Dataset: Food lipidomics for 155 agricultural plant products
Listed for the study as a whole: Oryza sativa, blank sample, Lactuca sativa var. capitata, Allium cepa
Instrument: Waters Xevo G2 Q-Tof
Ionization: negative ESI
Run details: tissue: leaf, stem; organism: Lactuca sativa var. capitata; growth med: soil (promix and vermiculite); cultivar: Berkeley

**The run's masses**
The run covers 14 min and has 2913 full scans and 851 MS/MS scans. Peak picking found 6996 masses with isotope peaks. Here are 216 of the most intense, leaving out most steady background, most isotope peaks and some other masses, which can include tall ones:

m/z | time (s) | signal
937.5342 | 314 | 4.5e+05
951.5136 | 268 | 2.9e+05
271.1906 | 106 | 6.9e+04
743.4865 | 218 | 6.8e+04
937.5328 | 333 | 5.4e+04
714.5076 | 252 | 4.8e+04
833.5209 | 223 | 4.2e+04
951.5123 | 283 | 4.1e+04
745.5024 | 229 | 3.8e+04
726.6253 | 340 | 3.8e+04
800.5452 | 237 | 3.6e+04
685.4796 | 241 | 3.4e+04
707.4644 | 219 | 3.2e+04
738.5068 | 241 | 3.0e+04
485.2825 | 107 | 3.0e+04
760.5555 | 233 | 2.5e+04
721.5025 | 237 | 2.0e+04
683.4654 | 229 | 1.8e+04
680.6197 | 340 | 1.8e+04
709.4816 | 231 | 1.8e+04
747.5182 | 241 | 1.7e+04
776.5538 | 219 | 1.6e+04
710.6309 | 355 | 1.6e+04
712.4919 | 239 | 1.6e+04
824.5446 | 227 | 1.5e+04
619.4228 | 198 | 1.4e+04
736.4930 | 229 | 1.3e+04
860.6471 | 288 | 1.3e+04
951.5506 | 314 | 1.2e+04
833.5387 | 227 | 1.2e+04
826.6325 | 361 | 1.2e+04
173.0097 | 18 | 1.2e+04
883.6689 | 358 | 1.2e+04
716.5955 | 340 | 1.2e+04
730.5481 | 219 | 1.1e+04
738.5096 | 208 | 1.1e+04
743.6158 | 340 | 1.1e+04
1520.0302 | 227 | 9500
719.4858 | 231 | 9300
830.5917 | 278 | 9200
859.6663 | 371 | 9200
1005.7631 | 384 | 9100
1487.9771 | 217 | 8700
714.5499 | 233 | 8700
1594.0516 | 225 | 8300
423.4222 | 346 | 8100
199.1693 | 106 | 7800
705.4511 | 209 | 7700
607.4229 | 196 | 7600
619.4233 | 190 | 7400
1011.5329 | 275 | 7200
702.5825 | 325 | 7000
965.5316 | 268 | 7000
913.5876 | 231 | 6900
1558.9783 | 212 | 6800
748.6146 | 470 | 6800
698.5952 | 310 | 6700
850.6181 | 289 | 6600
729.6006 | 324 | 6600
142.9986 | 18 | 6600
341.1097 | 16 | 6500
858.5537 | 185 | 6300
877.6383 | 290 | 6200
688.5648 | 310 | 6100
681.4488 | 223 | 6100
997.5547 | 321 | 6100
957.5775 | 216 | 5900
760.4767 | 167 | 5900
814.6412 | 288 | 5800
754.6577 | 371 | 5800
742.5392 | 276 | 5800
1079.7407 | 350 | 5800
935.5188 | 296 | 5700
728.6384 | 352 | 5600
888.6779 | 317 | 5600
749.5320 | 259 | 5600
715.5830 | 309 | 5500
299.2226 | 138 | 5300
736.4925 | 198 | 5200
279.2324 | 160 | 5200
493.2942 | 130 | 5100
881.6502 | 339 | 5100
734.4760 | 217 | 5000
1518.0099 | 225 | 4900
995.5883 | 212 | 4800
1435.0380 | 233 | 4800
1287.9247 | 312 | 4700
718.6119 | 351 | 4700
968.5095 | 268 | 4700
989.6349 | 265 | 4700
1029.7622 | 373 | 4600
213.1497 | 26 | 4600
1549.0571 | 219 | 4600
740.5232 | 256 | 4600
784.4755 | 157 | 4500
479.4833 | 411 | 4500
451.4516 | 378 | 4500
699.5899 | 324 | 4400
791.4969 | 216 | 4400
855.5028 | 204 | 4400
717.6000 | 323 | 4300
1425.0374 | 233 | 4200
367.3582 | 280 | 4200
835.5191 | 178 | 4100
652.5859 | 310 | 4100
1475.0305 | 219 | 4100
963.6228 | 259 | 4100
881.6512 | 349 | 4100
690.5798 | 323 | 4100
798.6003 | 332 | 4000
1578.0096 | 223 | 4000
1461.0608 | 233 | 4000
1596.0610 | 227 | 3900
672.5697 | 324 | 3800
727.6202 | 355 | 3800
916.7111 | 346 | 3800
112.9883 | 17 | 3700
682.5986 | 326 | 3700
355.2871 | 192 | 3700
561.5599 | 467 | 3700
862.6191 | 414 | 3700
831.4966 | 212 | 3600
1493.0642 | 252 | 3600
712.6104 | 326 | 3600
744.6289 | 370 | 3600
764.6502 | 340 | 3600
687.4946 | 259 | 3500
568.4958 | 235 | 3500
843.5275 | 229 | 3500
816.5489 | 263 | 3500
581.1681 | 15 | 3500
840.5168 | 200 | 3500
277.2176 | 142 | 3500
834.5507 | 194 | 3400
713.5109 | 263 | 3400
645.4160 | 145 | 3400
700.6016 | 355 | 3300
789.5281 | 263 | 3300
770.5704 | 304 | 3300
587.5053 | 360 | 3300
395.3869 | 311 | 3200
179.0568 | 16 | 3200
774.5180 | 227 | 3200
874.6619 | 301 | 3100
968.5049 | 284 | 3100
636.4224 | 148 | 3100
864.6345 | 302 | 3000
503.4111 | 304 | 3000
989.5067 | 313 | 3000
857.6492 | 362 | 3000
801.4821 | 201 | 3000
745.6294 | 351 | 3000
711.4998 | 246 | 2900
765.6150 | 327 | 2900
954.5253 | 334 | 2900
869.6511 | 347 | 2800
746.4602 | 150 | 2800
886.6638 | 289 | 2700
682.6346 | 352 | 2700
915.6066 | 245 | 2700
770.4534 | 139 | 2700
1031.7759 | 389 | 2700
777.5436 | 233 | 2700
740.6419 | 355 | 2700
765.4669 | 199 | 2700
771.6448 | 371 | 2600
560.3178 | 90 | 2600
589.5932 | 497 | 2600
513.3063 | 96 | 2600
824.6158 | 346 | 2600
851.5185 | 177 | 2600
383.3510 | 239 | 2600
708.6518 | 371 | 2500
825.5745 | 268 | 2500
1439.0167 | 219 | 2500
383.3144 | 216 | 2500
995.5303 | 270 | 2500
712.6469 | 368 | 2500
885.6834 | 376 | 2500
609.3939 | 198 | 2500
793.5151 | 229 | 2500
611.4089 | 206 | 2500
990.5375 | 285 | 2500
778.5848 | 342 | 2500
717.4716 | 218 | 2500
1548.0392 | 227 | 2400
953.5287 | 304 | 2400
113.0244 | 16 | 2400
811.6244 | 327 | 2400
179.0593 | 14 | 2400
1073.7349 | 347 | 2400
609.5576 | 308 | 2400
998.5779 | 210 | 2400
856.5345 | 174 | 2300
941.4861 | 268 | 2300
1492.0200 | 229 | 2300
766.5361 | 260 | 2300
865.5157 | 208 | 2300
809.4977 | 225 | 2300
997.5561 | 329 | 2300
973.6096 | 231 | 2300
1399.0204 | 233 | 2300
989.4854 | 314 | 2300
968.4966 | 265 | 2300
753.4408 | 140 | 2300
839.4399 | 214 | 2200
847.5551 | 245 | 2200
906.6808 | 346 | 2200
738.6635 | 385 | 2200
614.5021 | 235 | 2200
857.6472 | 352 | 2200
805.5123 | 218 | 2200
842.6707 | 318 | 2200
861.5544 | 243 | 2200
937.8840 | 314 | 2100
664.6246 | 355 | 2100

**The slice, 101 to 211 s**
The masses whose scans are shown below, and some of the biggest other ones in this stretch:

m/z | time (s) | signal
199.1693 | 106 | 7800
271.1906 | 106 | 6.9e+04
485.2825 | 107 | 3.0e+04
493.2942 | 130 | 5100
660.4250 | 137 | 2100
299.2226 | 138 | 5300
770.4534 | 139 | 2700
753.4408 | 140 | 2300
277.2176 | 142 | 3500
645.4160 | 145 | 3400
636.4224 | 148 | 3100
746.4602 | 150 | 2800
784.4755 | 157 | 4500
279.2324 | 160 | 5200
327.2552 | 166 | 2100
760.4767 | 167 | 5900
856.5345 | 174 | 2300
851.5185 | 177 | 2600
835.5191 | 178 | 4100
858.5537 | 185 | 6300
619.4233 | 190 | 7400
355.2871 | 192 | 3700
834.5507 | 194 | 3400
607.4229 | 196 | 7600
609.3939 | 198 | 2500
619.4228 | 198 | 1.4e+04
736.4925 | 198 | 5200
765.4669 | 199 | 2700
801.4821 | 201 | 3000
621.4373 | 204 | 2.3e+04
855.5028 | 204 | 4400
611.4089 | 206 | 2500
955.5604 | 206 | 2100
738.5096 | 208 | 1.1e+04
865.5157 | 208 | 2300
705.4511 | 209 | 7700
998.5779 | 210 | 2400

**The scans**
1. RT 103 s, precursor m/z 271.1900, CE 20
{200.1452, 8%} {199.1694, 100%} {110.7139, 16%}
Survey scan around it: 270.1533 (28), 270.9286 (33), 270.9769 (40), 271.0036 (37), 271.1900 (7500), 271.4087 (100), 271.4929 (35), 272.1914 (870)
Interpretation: Likely formula C15H28O4 ([M-H]-, ion C15H27O4-). A better scan would help confirm this. (p = 0.84).
Peak assignments: 199.1694 C12H23O2- (C3H4O2 lost)

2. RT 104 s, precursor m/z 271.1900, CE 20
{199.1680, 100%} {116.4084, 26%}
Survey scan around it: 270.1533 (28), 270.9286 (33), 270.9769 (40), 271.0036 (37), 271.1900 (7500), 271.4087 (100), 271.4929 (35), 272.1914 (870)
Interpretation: Ion formula C15H27O4-; adduct and structure open. A better scan would help confirm this. Much of the strong signal is not assigned to this ion.

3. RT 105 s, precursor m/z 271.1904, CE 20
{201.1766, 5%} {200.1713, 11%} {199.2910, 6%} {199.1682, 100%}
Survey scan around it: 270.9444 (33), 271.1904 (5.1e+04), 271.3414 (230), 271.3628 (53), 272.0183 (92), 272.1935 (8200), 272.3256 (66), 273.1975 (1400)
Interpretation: Likely formula C15H28O4 ([M-H]-, ion C15H27O4-). (p = 0.86).
Peak assignments: 199.1682 C12H23O2- (C3H4O2 lost)

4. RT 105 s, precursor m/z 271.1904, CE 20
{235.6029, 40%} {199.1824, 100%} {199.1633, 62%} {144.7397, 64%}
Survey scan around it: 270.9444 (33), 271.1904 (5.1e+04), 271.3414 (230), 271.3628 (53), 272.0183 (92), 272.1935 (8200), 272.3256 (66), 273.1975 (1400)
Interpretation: Tentative composition C15H27O4-. A better scan would help confirm this. Much of the strong signal is not assigned to this ion.

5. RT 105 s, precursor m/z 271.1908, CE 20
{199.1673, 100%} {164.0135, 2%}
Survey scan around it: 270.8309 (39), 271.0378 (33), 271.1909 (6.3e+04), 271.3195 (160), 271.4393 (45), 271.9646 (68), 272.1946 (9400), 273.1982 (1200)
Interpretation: Ion formula C15H27O4-; adduct and structure open. A better scan would help confirm this. Much of the strong signal is not assigned to this ion.

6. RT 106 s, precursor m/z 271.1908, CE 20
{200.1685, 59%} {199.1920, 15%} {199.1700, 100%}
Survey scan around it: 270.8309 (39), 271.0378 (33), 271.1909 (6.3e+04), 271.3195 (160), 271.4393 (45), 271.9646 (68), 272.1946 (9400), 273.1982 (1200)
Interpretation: Likely formula C15H28O4 ([M-H]-, ion C15H27O4-). A better scan would help confirm this. (p = 0.84).
Peak assignments: 199.1700 C12H23O2- (C3H4O2 lost)

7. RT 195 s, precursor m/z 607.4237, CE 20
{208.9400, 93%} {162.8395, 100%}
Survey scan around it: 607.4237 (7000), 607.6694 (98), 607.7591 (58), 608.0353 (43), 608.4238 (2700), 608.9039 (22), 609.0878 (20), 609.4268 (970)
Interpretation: Tentative composition C35H59O8-. A better scan would help confirm this. Much of the strong signal is not assigned to this ion.

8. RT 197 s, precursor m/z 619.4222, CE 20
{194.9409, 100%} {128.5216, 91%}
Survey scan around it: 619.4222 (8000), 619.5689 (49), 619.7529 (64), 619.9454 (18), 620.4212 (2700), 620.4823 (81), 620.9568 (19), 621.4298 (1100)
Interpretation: Ion formula C36H59O8-; adduct and structure open. A better scan would help confirm this. Much of the strong signal is not assigned to this ion.

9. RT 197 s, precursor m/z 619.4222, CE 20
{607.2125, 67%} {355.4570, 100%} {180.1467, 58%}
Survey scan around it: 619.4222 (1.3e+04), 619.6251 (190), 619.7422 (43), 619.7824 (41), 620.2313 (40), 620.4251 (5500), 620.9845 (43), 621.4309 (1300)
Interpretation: Tentative composition C36H59O8-. A better scan would help confirm this. Much of the strong signal is not assigned to this ion.

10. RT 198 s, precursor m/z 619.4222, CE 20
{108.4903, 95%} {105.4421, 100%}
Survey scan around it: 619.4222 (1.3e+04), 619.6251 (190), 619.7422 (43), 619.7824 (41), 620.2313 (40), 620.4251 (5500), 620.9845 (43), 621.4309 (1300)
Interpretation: Tentative composition C36H59O8-. A better scan would help confirm this. Much of the strong signal is not assigned to this ion.

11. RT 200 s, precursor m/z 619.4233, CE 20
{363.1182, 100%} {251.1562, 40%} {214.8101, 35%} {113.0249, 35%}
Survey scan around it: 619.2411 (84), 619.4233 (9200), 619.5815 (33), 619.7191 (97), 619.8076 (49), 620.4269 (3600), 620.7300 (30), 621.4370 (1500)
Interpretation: Tentative composition C36H59O8-. A better scan would help confirm this. Much of the strong signal is not assigned to this ion.

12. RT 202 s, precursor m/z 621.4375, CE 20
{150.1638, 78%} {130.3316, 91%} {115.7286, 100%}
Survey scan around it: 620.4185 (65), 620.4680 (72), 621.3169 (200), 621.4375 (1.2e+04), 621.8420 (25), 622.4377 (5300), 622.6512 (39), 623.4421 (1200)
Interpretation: Ion formula C36H61O8-; adduct and structure open. A better scan would help confirm this. Much of the strong signal is not assigned to this ion.

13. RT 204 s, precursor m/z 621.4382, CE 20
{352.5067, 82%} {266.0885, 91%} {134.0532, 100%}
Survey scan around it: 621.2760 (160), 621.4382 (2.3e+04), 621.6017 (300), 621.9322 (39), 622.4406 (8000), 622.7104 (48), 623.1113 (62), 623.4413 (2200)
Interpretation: Tentative composition C36H61O8-. A better scan would help confirm this. Much of the strong signal is not assigned to this ion.

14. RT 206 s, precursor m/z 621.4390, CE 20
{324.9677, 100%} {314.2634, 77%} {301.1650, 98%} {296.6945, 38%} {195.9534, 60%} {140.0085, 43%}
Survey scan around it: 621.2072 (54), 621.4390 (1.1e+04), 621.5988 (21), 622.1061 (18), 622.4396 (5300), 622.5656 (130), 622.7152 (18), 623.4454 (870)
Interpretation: Ion formula C36H61O8-; adduct and structure open. A better scan would help confirm this. Much of the strong signal is not assigned to this ion.

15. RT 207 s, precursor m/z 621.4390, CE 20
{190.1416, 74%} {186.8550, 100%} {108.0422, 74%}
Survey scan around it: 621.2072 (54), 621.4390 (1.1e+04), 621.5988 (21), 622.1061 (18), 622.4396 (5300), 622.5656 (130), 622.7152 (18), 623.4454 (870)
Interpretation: Ion formula C36H61O8-; adduct and structure open. A better scan would help confirm this. Much of the strong signal is not assigned to this ion.

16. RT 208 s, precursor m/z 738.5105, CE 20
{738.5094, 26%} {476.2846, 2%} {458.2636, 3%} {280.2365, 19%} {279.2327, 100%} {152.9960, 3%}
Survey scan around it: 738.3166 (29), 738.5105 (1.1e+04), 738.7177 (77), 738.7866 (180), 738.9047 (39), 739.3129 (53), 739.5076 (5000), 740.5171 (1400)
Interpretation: Likely formula C41H74NO8P ([M-H]-, ion C41H73NO8P-). (p = 0.99).
Peak assignments: 279.2327 C18H31O2- | 738.5094 C41H73NO8P- precursor

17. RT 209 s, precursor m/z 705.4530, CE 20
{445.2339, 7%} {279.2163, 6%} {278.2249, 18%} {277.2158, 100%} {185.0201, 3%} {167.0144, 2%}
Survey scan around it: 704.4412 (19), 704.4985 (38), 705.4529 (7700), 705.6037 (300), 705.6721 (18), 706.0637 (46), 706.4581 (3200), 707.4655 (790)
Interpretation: [M-H]- of C40H67O8P; probably CCC=CCC=CCC=CCCCCCCCC(=O)OCC(COP(=O)(O)OC)OC(=O)CCCCCCCC=CCC=CCC=CCC or a near isomer. (p = 0.73).
Peak assignments: 277.2158 C18H29O2- | 278.2249 C18H30O2-• | 279.2163 C14H31O5- | 445.2339 C22H38O7P-

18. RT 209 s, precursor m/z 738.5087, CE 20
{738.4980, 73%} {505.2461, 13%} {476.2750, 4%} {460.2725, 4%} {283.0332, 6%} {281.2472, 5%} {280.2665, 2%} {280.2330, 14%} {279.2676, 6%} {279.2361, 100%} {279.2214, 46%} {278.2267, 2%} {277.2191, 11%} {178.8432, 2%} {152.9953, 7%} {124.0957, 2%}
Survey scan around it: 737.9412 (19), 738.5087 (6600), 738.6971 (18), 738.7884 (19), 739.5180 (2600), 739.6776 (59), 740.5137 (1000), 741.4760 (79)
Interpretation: Ion formula C41H73NO8P-; adduct and structure open. A better scan would help confirm this.

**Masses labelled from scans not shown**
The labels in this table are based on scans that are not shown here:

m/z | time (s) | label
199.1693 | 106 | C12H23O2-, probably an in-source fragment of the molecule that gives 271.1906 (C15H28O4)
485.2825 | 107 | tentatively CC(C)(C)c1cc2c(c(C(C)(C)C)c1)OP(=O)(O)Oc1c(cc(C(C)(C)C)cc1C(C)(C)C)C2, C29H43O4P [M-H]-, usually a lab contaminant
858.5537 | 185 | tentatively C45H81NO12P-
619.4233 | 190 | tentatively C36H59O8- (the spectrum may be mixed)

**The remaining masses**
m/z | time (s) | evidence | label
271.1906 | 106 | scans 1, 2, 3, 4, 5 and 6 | probably C15H28O4 [M-H]-
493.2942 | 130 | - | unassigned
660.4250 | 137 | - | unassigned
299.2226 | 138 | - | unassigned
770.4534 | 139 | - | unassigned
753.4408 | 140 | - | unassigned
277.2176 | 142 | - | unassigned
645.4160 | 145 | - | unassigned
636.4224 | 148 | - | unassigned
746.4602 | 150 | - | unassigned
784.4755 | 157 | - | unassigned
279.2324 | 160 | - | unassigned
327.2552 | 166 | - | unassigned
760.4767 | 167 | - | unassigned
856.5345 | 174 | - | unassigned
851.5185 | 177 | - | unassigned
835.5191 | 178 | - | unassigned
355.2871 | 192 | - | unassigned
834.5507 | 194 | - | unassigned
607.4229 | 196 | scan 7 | tentatively C35H59O8- (the spectrum may be mixed)
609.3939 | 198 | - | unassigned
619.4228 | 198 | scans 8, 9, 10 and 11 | probably C36H59O8- (the spectrum may be mixed)
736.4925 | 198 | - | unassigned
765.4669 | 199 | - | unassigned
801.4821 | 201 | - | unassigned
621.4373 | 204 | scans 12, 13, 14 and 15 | probably C36H61O8- (the spectrum may be mixed)
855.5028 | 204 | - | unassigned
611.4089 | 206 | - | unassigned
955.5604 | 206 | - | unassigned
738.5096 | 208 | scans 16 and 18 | probably C41H74NO8P [M-H]-
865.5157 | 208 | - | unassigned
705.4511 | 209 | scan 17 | likely CCC=CCC=CCC=CCCCCCCCC(=O)OCC(COP(=O)(O)OC)OC(=O)CCCCCCCC=CCC=CCC=CCC or an isomer, C40H67O8P [M-H]-
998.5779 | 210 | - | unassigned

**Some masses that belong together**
- At 106 s, 2 masses probably come from one molecule, C15H28O4: 271.1906 [M-H]- and 199.1693 fragment.